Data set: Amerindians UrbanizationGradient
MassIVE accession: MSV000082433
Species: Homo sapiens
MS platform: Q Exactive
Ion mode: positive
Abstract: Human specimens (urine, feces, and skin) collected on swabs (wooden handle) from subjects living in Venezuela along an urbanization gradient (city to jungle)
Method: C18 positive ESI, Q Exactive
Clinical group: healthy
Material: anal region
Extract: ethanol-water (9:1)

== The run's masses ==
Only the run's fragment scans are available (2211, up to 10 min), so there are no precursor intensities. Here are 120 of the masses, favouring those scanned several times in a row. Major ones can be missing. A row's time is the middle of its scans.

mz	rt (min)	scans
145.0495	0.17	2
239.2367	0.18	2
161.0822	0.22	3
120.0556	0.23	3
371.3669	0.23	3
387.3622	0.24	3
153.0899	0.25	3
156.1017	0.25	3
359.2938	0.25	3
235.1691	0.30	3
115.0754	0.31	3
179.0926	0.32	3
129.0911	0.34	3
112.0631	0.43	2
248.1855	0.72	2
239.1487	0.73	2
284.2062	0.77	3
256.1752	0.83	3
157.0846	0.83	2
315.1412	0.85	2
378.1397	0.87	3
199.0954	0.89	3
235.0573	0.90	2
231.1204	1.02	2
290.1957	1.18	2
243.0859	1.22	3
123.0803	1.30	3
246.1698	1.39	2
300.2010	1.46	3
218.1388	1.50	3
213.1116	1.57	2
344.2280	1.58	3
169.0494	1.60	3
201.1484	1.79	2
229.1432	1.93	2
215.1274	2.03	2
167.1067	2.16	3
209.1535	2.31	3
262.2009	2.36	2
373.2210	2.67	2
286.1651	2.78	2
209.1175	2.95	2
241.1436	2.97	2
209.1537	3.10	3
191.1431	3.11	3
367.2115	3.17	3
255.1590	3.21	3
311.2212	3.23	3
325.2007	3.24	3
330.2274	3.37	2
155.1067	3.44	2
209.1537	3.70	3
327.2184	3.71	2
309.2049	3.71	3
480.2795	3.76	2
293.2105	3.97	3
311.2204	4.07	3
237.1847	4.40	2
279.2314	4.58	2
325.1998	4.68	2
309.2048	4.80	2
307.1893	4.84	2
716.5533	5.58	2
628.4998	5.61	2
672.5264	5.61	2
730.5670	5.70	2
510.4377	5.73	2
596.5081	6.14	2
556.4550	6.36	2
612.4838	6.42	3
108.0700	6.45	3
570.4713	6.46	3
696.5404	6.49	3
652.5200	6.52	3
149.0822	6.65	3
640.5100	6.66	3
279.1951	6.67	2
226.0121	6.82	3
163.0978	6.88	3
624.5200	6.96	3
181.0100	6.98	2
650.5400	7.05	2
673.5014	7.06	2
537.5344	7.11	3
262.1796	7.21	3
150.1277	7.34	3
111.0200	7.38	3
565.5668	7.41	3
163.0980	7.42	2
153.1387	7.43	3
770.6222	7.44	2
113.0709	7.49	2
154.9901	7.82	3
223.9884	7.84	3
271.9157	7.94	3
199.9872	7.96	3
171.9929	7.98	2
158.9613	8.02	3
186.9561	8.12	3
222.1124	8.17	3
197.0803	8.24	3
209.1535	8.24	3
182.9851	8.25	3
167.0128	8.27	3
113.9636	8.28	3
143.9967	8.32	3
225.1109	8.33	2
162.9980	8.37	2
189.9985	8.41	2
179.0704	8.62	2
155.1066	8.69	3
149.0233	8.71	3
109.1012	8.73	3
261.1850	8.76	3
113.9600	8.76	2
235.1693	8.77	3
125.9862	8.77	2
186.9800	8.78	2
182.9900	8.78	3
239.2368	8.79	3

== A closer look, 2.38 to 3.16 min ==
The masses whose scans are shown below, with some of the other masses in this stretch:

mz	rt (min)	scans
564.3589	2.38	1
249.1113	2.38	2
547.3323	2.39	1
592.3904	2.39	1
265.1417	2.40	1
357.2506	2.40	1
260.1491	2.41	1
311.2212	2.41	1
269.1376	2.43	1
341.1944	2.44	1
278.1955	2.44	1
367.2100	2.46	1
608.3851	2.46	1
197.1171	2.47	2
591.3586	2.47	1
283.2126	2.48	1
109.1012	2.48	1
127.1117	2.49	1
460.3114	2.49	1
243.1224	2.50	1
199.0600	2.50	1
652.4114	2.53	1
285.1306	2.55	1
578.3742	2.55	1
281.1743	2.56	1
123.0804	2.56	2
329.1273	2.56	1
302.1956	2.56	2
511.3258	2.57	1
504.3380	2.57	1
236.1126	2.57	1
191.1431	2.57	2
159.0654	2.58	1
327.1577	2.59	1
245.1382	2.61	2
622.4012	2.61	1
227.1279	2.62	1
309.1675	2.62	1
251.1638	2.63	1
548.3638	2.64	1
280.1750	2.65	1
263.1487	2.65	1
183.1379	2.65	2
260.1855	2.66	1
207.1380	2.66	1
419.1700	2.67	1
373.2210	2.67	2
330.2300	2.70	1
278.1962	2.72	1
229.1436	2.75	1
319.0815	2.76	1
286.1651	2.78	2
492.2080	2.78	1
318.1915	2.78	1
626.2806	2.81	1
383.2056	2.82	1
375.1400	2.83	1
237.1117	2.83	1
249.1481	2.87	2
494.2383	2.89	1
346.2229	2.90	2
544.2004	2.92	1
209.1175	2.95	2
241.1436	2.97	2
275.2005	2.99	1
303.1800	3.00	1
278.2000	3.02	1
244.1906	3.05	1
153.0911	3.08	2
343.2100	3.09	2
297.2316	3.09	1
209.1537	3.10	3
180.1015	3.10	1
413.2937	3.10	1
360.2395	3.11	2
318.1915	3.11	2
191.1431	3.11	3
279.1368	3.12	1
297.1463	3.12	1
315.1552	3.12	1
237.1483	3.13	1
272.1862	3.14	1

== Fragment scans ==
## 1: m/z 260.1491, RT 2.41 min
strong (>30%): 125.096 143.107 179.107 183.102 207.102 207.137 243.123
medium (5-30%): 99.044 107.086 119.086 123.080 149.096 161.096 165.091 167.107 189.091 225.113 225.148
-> Ion C12H22NO5+, likely [M+NH4]+ of C12H18O5; structure open. Estimated probability 0.99.
Peak assignments: 99.044 = C5H7O2+; 107.086 = C8H11+; 119.086 = C9H11+; 143.107 = C8H15O2+; 149.096 = C10H13O+; 161.096 = C11H13O+; 165.091 = C10H13O2+; 167.107 = C10H15O2+; 179.107 = C11H15O2+; 183.102 = C10H15O3+; 189.091 = C12H13O2+; 207.102 = C12H15O3+; 225.113 = C12H17O4+; 243.123 = C12H19O5+

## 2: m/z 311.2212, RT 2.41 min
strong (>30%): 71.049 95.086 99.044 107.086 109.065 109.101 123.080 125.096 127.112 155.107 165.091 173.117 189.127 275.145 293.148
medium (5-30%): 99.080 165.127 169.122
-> The ion is C18H31O4+. Estimated probability 1.00.
Peak assignments: 71.049 = C4H7O+; 95.086 = C7H11+; 99.044 = C5H7O2+; 99.080 = C6H11O+; 107.086 = C8H11+; 109.065 = C7H9O+; 109.101 = C8H13+; 127.112 = C8H15O+; 155.107 = C9H15O2+; 165.091 = C10H13O2+; 165.127 = C11H17O+; 169.122 = C10H17O2+; 173.117 = C9H17O3+

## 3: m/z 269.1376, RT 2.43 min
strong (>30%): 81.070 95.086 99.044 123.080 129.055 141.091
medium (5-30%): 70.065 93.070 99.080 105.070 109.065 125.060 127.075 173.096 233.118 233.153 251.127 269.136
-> Precursor ion composition C14H21O5+; no structure assigned.
Peak assignments: 81.070 = C6H9+; 93.070 = C7H9+; 95.086 = C7H11+; 99.044 = C5H7O2+; 99.080 = C6H11O+; 105.070 = C8H9+; 109.065 = C7H9O+; 125.060 = C7H9O2+; 127.075 = C7H11O2+; 129.055 = C6H9O3+; 141.091 = C8H13O2+; 173.096 = C12H13O+; 233.118 = C14H17O3+; 251.127 = C14H19O4+; 269.136 = precursor

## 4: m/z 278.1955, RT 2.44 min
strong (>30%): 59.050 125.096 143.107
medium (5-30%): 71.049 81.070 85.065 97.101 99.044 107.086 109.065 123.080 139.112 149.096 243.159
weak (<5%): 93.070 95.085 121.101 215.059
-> Ion C13H28NO5+, likely [M+NH4]+ of C13H24O5; structure open. Estimated probability 0.98.
Peak assignments: 59.050 = C3H7O+; 71.049 = C4H7O+; 81.070 = C6H9+; 85.065 = C5H9O+; 93.070 = C7H9+; 95.085 = C7H11+; 97.101 = C7H13+; 99.044 = C5H7O2+; 107.086 = C8H11+; 109.065 = C7H9O+; 139.112 = C9H15O+; 143.107 = C8H15O2+; 149.096 = C10H13O+; 243.159 = C13H23O4+

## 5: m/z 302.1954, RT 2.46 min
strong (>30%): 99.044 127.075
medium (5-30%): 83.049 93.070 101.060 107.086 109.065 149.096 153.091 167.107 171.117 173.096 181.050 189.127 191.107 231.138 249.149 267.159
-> Ion C15H28NO5+, likely [M+NH4]+ of C15H24O5; structure open. Estimated probability 0.99.
Peak assignments: 83.049 = C5H7O+; 93.070 = C7H9+; 99.044 = C5H7O2+; 101.060 = C5H9O2+; 107.086 = C8H11+; 109.065 = C7H9O+; 127.075 = C7H11O2+; 149.096 = C10H13O+; 153.091 = C9H13O2+; 167.107 = C10H15O2+; 171.117 = C13H15+; 173.096 = C12H13O+; 189.127 = C13H17O+; 191.107 = C12H15O2+; 231.138 = C15H19O2+; 249.149 = C15H21O3+; 267.159 = C15H23O4+
Ranked candidates for C15H24O5 [M+NH4]+: 14-hydroxypentadecane-2,5,8,11-tetrone, CC(=O)CCC(=O)CCC(=O)CCC(=O)CCC(C)O, p=0.15; other, p=0.85

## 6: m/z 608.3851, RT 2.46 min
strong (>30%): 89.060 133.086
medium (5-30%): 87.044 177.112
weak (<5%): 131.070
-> Tentative: HO-PEG13-OH (C26H54O14, [M+NH4]+), OCCOCCOCCOCCOCCOCCOCCOCCOCCOCCOCCOCCOCCO, or a close isomer.
Peak assignments: 87.044 = C4H7O2+; 89.060 = C4H9O2+; 177.112 = C8H17O4+

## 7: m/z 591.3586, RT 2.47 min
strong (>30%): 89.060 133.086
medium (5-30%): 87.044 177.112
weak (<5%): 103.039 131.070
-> Elutes with scan 6, and together they fit one molecule, C26H54O14, as [M+NH4]+ there and [M+H]+ here. [M+H]+, C26H54O14, OCCOCCOCCOCCOCCOCCOCCOCCOCCOCCOCCOCCOCCO, HO-PEG13-OH [level 2].
Peak assignments: 87.044 = C4H7O2+; 89.060 = C4H9O2+; 131.070 = C6H11O3+; 177.112 = C8H17O4+

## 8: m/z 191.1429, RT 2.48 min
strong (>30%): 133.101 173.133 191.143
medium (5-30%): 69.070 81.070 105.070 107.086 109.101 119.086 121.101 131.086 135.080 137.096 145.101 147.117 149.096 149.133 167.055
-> The ion is C13H19O+. Estimated probability 1.00.
Peak assignments: 69.070 = C5H9+; 81.070 = C6H9+; 105.070 = C8H9+; 107.086 = C8H11+; 109.101 = C8H13+; 119.086 = C9H11+; 131.086 = C10H11+; 137.096 = C9H13O+; 145.101 = C11H13+; 147.117 = C11H15+; 149.096 = C10H13O+; 149.133 = C11H17+; 173.133 = C13H17+; 191.143 = precursor

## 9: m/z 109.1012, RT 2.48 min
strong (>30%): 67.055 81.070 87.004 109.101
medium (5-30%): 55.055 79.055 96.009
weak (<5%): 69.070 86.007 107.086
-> The ion is C8H13+. Estimated probability 1.00.
Peak assignments: 55.055 = C4H7+; 67.055 = C5H7+; 79.055 = C6H7+; 81.070 = C6H9+; 109.101 = precursor

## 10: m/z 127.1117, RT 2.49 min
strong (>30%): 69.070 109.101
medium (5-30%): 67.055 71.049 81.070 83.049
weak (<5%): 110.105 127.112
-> The ion is C8H15O+. Estimated probability 1.00.
Peak assignments: 67.055 = C5H7+; 69.070 = C5H9+; 71.049 = C4H7O+; 81.070 = C6H9+; 83.049 = C5H7O+; 109.101 = C8H13+; 127.112 = precursor

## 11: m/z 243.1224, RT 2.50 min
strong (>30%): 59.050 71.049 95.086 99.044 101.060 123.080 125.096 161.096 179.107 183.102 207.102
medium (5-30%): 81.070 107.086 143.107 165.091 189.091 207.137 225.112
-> Ion C12H19O5+, likely [M+H]+ of C12H18O5; structure open. Estimated probability 0.84.
Peak assignments: 59.050 = C3H7O+; 71.049 = C4H7O+; 81.070 = C6H9+; 95.086 = C7H11+; 99.044 = C5H7O2+; 101.060 = C5H9O2+; 107.086 = C8H11+; 143.107 = C8H15O2+; 161.096 = C11H13O+; 165.091 = C10H13O2+; 179.107 = C11H15O2+; 183.102 = C10H15O3+; 189.091 = C12H13O2+; 207.102 = C12H15O3+; 225.112 = C12H17O4+

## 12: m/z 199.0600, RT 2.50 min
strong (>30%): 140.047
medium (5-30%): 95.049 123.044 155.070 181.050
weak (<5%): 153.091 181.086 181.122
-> Level 3: C9H10O5 | [M+H]+ | Syringic acid or isomer | COc1cc(C(=O)O)cc(OC)c1O.
Peak assignments: 95.049 = C6H7O+; 123.044 = C7H7O2+; 140.047 = C7H8O3+•; 155.070 = C8H11O3+; 181.050 = C9H9O4+

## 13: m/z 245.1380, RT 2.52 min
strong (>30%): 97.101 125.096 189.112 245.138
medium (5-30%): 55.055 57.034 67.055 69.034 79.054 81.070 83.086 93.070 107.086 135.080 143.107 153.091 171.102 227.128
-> The ion is C12H21O5+. Estimated probability 1.00.
Peak assignments: 55.055 = C4H7+; 57.034 = C3H5O+; 67.055 = C5H7+; 69.034 = C4H5O+; 79.054 = C6H7+; 81.070 = C6H9+; 83.086 = C6H11+; 93.070 = C7H9+; 97.101 = C7H13+; 107.086 = C8H11+; 143.107 = C8H15O2+; 153.091 = C9H13O2+; 171.102 = C9H15O3+; 189.112 = C9H17O4+; 227.128 = C12H19O4+; 245.138 = precursor

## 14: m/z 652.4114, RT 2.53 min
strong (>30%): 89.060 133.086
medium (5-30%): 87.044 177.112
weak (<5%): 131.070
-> Level 3: C28H58O15 | [M+NH4]+ | HO-PEG14-OH or isomer | OCCOCCOCCOCCOCCOCCOCCOCCOCCOCCOCCOCCOCCOCCO.
Peak assignments: 87.044 = C4H7O2+; 89.060 = C4H9O2+; 131.070 = C6H11O3+; 177.112 = C8H17O4+

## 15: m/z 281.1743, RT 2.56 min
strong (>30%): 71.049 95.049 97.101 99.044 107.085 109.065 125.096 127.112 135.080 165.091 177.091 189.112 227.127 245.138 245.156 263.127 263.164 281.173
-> The ion is C16H25O4+. Estimated probability 0.98.
Peak assignments: 71.049 = C4H7O+; 95.049 = C6H7O+; 97.101 = C7H13+; 99.044 = C5H7O2+; 107.085 = C8H11+; 109.065 = C7H9O+; 127.112 = C8H15O+; 165.091 = C10H13O2+; 177.091 = C11H13O2+; 189.112 = C9H17O4+; 227.127 = C12H19O4+; 263.164 = C16H23O3+; 281.173 = precursor

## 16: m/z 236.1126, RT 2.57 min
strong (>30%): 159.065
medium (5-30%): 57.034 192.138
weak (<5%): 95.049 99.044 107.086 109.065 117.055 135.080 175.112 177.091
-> Likely triacetin, CC(=O)OCC(COC(C)=O)OC(C)=O (C9H14O6, [M+NH4]+). Estimated probability 0.78.
Peak assignments: 57.034 = C3H5O+; 109.065 = C7H9O+; 117.055 = C5H9O3+; 159.065 = C7H11O4+
Ranked candidates for C9H14O6 [M+NH4]+: triacetin, CC(=O)OCC(COC(C)=O)OC(C)=O, p=0.78; 1,1-diacetyloxypropan-2-yl acetate, CC(=O)OC(C)C(OC(C)=O)OC(C)=O, p=0.09; (5-acetyloxy-1,4-dioxan-2-yl)methyl acetate, CC(=O)OCC1COC(OC(C)=O)CO1, p=0.03; other, p=0.10

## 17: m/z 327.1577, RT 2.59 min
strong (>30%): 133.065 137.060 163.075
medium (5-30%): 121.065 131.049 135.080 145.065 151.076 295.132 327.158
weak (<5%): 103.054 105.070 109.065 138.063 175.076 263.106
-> The ion is C20H23O4+. Estimated probability 1.00.
Peak assignments: 103.054 = C8H7+; 109.065 = C7H9O+; 121.065 = C8H9O+; 131.049 = C9H7O+; 133.065 = C9H9O+; 137.060 = C8H9O2+; 145.065 = C10H9O+; 151.076 = C9H11O2+; 163.075 = C10H11O2+; 263.106 = C18H15O2+; 295.132 = C19H19O3+; 327.158 = precursor

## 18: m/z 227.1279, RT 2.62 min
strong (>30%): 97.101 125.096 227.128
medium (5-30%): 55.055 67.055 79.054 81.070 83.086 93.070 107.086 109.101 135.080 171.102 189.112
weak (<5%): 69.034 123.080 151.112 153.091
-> The ion is C12H19O4+. Estimated probability 1.00.
Peak assignments: 55.055 = C4H7+; 67.055 = C5H7+; 69.034 = C4H5O+; 79.054 = C6H7+; 81.070 = C6H9+; 83.086 = C6H11+; 93.070 = C7H9+; 97.101 = C7H13+; 107.086 = C8H11+; 109.101 = C8H13+; 151.112 = C10H15O+; 153.091 = C9H13O2+; 171.102 = C9H15O3+; 189.112 = C9H17O4+; 227.128 = precursor

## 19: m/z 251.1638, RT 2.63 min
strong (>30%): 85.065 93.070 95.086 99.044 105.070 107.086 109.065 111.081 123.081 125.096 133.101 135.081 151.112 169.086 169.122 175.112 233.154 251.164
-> The ion is C15H23O3+. Estimated probability 1.00.
Peak assignments: 85.065 = C5H9O+; 93.070 = C7H9+; 95.086 = C7H11+; 99.044 = C5H7O2+; 105.070 = C8H9+; 107.086 = C8H11+; 109.065 = C7H9O+; 111.081 = C7H11O+; 151.112 = C10H15O+; 169.086 = C9H13O3+; 169.122 = C10H17O2+; 175.112 = C12H15O+; 233.154 = C15H21O2+; 251.164 = precursor

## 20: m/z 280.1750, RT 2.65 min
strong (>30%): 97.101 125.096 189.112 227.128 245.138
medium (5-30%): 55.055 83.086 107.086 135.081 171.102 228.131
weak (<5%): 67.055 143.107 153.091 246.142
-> Ion C12H26NO6+, likely [M+NH4]+ of C12H22O6; structure open. Estimated probability 1.00.
Peak assignments: 55.055 = C4H7+; 67.055 = C5H7+; 83.086 = C6H11+; 97.101 = C7H13+; 107.086 = C8H11+; 153.091 = C9H13O2+; 171.102 = C9H15O3+; 189.112 = C9H17O4+; 227.128 = C12H19O4+; 245.138 = C12H21O5+

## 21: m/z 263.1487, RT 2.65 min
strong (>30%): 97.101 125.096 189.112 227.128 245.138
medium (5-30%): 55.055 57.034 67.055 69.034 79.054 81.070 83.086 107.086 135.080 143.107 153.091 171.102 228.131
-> Comes out with scan 20, and together they fit one molecule, C12H22O6, as [M+NH4]+ there and [M+H]+ here. Tentative: MG 9:1;O2 (C12H22O6, [M+H]+).
Peak assignments: 55.055 = C4H7+; 57.034 = C3H5O+; 67.055 = C5H7+; 69.034 = C4H5O+; 79.054 = C6H7+; 81.070 = C6H9+; 83.086 = C6H11+; 97.101 = C7H13+; 107.086 = C8H11+; 143.107 = C8H15O2+; 153.091 = C9H13O2+; 171.102 = C9H15O3+; 189.112 = C9H17O4+; 227.128 = C12H19O4+; 245.138 = C12H21O5+

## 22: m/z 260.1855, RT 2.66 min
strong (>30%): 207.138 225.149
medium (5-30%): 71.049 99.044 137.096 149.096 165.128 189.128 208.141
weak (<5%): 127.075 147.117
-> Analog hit: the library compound | CC(C)(O)C1CC=C(CCO)C(O)C1 | [M+NH4]+ | delta +42.0106 | +C2H2O. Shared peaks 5, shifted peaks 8. Formula C13H22O4, [M+NH4]+. The link is tentative.
Peak assignments: 137.096 = C9H13O+; 147.117 = C11H15+; 149.096 = C10H13O+; 165.128 = C11H17O+; 189.128 = C13H17O+; 207.138 = C13H19O2+; 225.149 = C13H21O3+

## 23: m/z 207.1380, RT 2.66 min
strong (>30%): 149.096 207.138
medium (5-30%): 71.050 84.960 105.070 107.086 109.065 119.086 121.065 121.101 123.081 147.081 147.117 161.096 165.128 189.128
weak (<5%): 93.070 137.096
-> Elutes with scan 22, and the two masses fit one molecule, C13H22O4, as [M+NH4]+ there and [M+H-2H2O]+ here. That would make the ion C13H19O2+.
Peak assignments: 71.050 = C4H7O+; 93.070 = C7H9+; 105.070 = C8H9+; 107.086 = C8H11+; 109.065 = C7H9O+; 119.086 = C9H11+; 121.065 = C8H9O+; 137.096 = C9H13O+; 147.081 = C10H11O+; 147.117 = C11H15+; 149.096 = C10H13O+; 161.096 = C11H13O+; 165.128 = C11H17O+; 189.128 = C13H17O+; 207.138 = precursor

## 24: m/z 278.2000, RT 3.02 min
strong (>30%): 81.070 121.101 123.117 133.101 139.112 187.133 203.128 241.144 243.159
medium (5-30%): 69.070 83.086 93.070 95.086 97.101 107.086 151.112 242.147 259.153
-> Fragments with one fitting formula: 97.101 C7H13+, 83.086 C6H11+, 69.070 C5H9+.

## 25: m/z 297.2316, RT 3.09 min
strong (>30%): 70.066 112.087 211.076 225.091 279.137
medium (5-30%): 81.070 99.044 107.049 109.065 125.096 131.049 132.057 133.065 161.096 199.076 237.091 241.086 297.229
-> Fragments with one fitting formula: 81.070 C6H9+, 70.066 C4H8N+. Commonly read as 70.066 (proline immonium), though other structures fit.

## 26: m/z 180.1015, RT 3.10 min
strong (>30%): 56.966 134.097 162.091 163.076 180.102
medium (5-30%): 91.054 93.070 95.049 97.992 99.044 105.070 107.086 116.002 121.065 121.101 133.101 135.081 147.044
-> Ion C10H14NO2+, likely [M+H]+ of C10H13NO2; structure open. Estimated probability 0.85.
Peak assignments: 91.054 = C7H7+; 93.070 = C7H9+; 95.049 = C6H7O+; 99.044 = C5H7O2+; 105.070 = C8H9+; 107.086 = C8H11+; 121.065 = C8H9O+; 134.097 = C9H12N+; 162.091 = C10H12NO+; 163.076 = C10H11O2+; 180.102 = precursor

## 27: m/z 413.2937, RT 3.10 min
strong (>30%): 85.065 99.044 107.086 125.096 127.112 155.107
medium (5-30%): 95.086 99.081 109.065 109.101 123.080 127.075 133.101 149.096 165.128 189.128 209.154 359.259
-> Fragments with one fitting formula: 165.128 C11H17O+, 155.107 C9H15O2+, 149.096 C10H13O+, 127.112 C8H15O+, 127.075 C7H11O2+, 109.101 C8H13+, 109.065 C7H9O+, 107.086 C8H11+, 99.081 C6H11O+, 99.044 C5H7O2+, 95.086 C7H11+, 85.065 C5H9O+.

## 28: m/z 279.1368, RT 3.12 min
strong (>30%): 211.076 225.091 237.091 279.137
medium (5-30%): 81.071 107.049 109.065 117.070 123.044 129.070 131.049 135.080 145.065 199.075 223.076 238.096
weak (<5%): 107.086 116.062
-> Best ion formula, uncertain: C19H19O2+. Estimated probability 0.56.
Peak assignments: 107.049 = C7H7O+; 107.086 = C8H11+; 109.065 = C7H9O+; 117.070 = C9H9+; 123.044 = C7H7O2+; 129.070 = C10H9+; 131.049 = C9H7O+; 145.065 = C10H9O+; 199.075 = C13H11O2+; 211.076 = C14H11O2+; 223.076 = C15H11O2+; 225.091 = C15H13O2+; 237.091 = C16H13O2+; 279.137 = precursor
Ranked candidates: Oc1ccc2cc1Oc1ccc(cc1)CCC(O)CCC=C2 as [M+H-H2O]+ (in silico), p=0.05; Oc1ccc2cc1Oc1ccc(cc1)CCC=CC=CC2 as [M+H]+, p=0.04; Oc1ccc2cc1Oc1ccc(cc1)CCC=CC(O)CC2 as [M+H-H2O]+, p=0.03; other, p=0.88

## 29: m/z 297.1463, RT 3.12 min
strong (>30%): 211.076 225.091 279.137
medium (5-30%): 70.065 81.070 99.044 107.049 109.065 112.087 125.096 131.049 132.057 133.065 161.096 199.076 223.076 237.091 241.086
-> Tentative formulas, best first: C11H25N2O5S+ 0.42. Precursor loses H2O to 279.137. Fragments with one fitting formula: 112.087 C5H10N3+, 109.065 C7H9O+, 107.049 C7H7O+, 99.044 C5H7O2+, 81.070 C6H9+, 70.065 C4H8N+.

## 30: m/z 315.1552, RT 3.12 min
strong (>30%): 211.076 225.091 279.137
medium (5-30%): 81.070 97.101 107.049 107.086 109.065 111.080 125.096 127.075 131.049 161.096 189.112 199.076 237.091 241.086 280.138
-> Best ion formula, uncertain: C17H24NaO4+. This ion alone may not settle the call. Estimated probability 0.54.
Peak assignments: 81.070 = C6H9+; 97.101 = C7H13+; 107.049 = C7H7O+; 107.086 = C8H11+; 109.065 = C7H9O+; 111.080 = C7H11O+; 127.075 = C7H11O2+; 131.049 = C9H7O+; 161.096 = C11H13O+; 189.112 = C9H17O4+

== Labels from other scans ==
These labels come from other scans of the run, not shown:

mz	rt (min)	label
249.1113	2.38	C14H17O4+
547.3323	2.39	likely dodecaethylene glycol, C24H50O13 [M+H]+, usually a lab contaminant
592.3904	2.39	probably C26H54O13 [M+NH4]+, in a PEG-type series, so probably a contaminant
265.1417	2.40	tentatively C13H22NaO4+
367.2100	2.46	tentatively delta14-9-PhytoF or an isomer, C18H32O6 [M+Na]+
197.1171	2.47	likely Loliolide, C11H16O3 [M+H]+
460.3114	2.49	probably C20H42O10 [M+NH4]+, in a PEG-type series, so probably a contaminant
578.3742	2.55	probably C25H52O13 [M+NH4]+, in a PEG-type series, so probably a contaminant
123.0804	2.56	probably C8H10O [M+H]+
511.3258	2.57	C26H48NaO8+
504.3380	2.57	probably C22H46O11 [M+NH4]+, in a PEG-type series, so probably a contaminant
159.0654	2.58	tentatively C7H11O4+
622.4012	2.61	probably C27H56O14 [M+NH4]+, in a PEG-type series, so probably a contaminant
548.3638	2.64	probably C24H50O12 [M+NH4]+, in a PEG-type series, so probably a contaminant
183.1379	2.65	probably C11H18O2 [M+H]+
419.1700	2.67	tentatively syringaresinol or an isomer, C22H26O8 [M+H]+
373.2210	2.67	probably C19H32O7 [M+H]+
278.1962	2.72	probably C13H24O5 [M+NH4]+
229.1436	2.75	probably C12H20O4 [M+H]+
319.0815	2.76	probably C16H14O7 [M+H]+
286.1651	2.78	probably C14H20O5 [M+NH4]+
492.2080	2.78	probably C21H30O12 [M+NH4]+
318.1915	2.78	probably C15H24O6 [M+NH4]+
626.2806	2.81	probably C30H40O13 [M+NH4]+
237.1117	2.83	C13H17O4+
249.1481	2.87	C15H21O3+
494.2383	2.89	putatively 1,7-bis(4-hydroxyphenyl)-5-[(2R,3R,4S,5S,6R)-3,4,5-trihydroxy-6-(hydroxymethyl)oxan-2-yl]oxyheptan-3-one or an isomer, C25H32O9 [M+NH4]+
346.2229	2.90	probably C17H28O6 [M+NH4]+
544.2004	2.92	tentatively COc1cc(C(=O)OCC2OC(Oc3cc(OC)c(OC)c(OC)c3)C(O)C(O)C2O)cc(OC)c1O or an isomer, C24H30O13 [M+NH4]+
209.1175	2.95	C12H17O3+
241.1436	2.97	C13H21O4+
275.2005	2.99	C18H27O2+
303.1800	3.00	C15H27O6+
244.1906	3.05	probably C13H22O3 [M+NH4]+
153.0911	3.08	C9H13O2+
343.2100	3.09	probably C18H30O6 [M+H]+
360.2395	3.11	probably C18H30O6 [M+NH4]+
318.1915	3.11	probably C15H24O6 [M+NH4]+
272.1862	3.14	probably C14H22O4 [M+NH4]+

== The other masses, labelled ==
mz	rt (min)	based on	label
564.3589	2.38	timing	probably [M+NH4]+ of the molecule that gives 547.3323 (likely dodecaethylene glycol), usually a lab contaminant
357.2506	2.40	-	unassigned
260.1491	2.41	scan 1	probably C12H18O5 [M+NH4]+
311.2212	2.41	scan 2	C18H31O4+
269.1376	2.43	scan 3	C14H21O5+
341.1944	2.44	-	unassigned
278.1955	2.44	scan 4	probably C13H24O5 [M+NH4]+
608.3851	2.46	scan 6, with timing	probably [M+NH4]+ of the molecule that gives 591.3586 (putatively HO-PEG13-OH), usually a lab contaminant
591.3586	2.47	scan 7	putatively HO-PEG13-OH, C26H54O14 [M+H]+, usually a lab contaminant
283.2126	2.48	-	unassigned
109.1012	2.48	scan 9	C8H13+
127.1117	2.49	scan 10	C8H15O+
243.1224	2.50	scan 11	probably C12H18O5 [M+H]+
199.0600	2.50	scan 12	tentatively Syringic acid or an isomer, C9H10O5 [M+H]+
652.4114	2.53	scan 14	tentatively HO-PEG14-OH or an isomer, C28H58O15 [M+NH4]+, usually a lab contaminant
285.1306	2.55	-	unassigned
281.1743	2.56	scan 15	C16H25O4+
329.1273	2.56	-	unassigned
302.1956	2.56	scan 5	probably C15H24O5 [M+NH4]+
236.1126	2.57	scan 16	likely triacetin, C9H14O6 [M+NH4]+
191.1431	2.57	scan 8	C13H19O+
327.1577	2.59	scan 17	C20H23O4+
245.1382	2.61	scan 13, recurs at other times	C12H21O5+ (perhaps background, or a peak's tail)
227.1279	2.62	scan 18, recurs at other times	C12H19O4+ (perhaps background, or a peak's tail)
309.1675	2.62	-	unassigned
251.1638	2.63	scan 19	C15H23O3+
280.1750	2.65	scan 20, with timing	probably [M+NH4]+ of the molecule that gives 263.1487 (tentatively MG 9:1;O2 or an isomer)
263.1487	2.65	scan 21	tentatively MG 9:1;O2 or an isomer, C12H22O6 [M+H]+
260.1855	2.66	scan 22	probably C13H22O4 [M+NH4]+
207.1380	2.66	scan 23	C13H19O2+
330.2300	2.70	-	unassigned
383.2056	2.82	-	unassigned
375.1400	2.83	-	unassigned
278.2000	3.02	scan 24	unassigned
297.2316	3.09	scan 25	unassigned
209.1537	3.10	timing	probably [M+H-H2O]+ of the molecule that gives 244.1906 (C13H22O3)
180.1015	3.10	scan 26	probably C10H13NO2 [M+H]+
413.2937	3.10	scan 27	unassigned
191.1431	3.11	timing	probably [M+H-2H2O]+ of the molecule that gives 244.1906 (C13H22O3)
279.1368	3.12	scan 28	tentatively C19H19O2+
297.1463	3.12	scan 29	unassigned
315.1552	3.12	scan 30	tentatively C17H24NaO4+
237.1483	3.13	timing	probably [M+H-H2O]+ of the molecule that gives 272.1862 (C14H22O4)

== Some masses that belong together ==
- At 2.39 min, 2 masses probably come from one molecule, likely dodecaethylene glycol (C24H50O13), usually a lab contaminant: 547.3323 [M+H]+ and 564.3589 [M+NH4]+.
- At 2.47 min, 2 masses probably come from one molecule, putatively HO-PEG13-OH (C26H54O14), usually a lab contaminant: 591.3586 [M+H]+ and 608.3851 [M+NH4]+.
- At 2.65 min, 2 masses probably come from one molecule, tentatively MG 9:1;O2 or an isomer (C12H22O6): 263.1487 [M+H]+ and 280.1750 [M+NH4]+.
- At 3.05 min, 3 masses probably come from one molecule, C13H22O3: 244.1906 [M+NH4]+, 209.1537 [M+H-H2O]+ and 191.1431 [M+H-2H2O]+.
- At 3.14 min, 2 masses probably come from one molecule, C14H22O4: 272.1862 [M+NH4]+ and 237.1483 [M+H-H2O]+.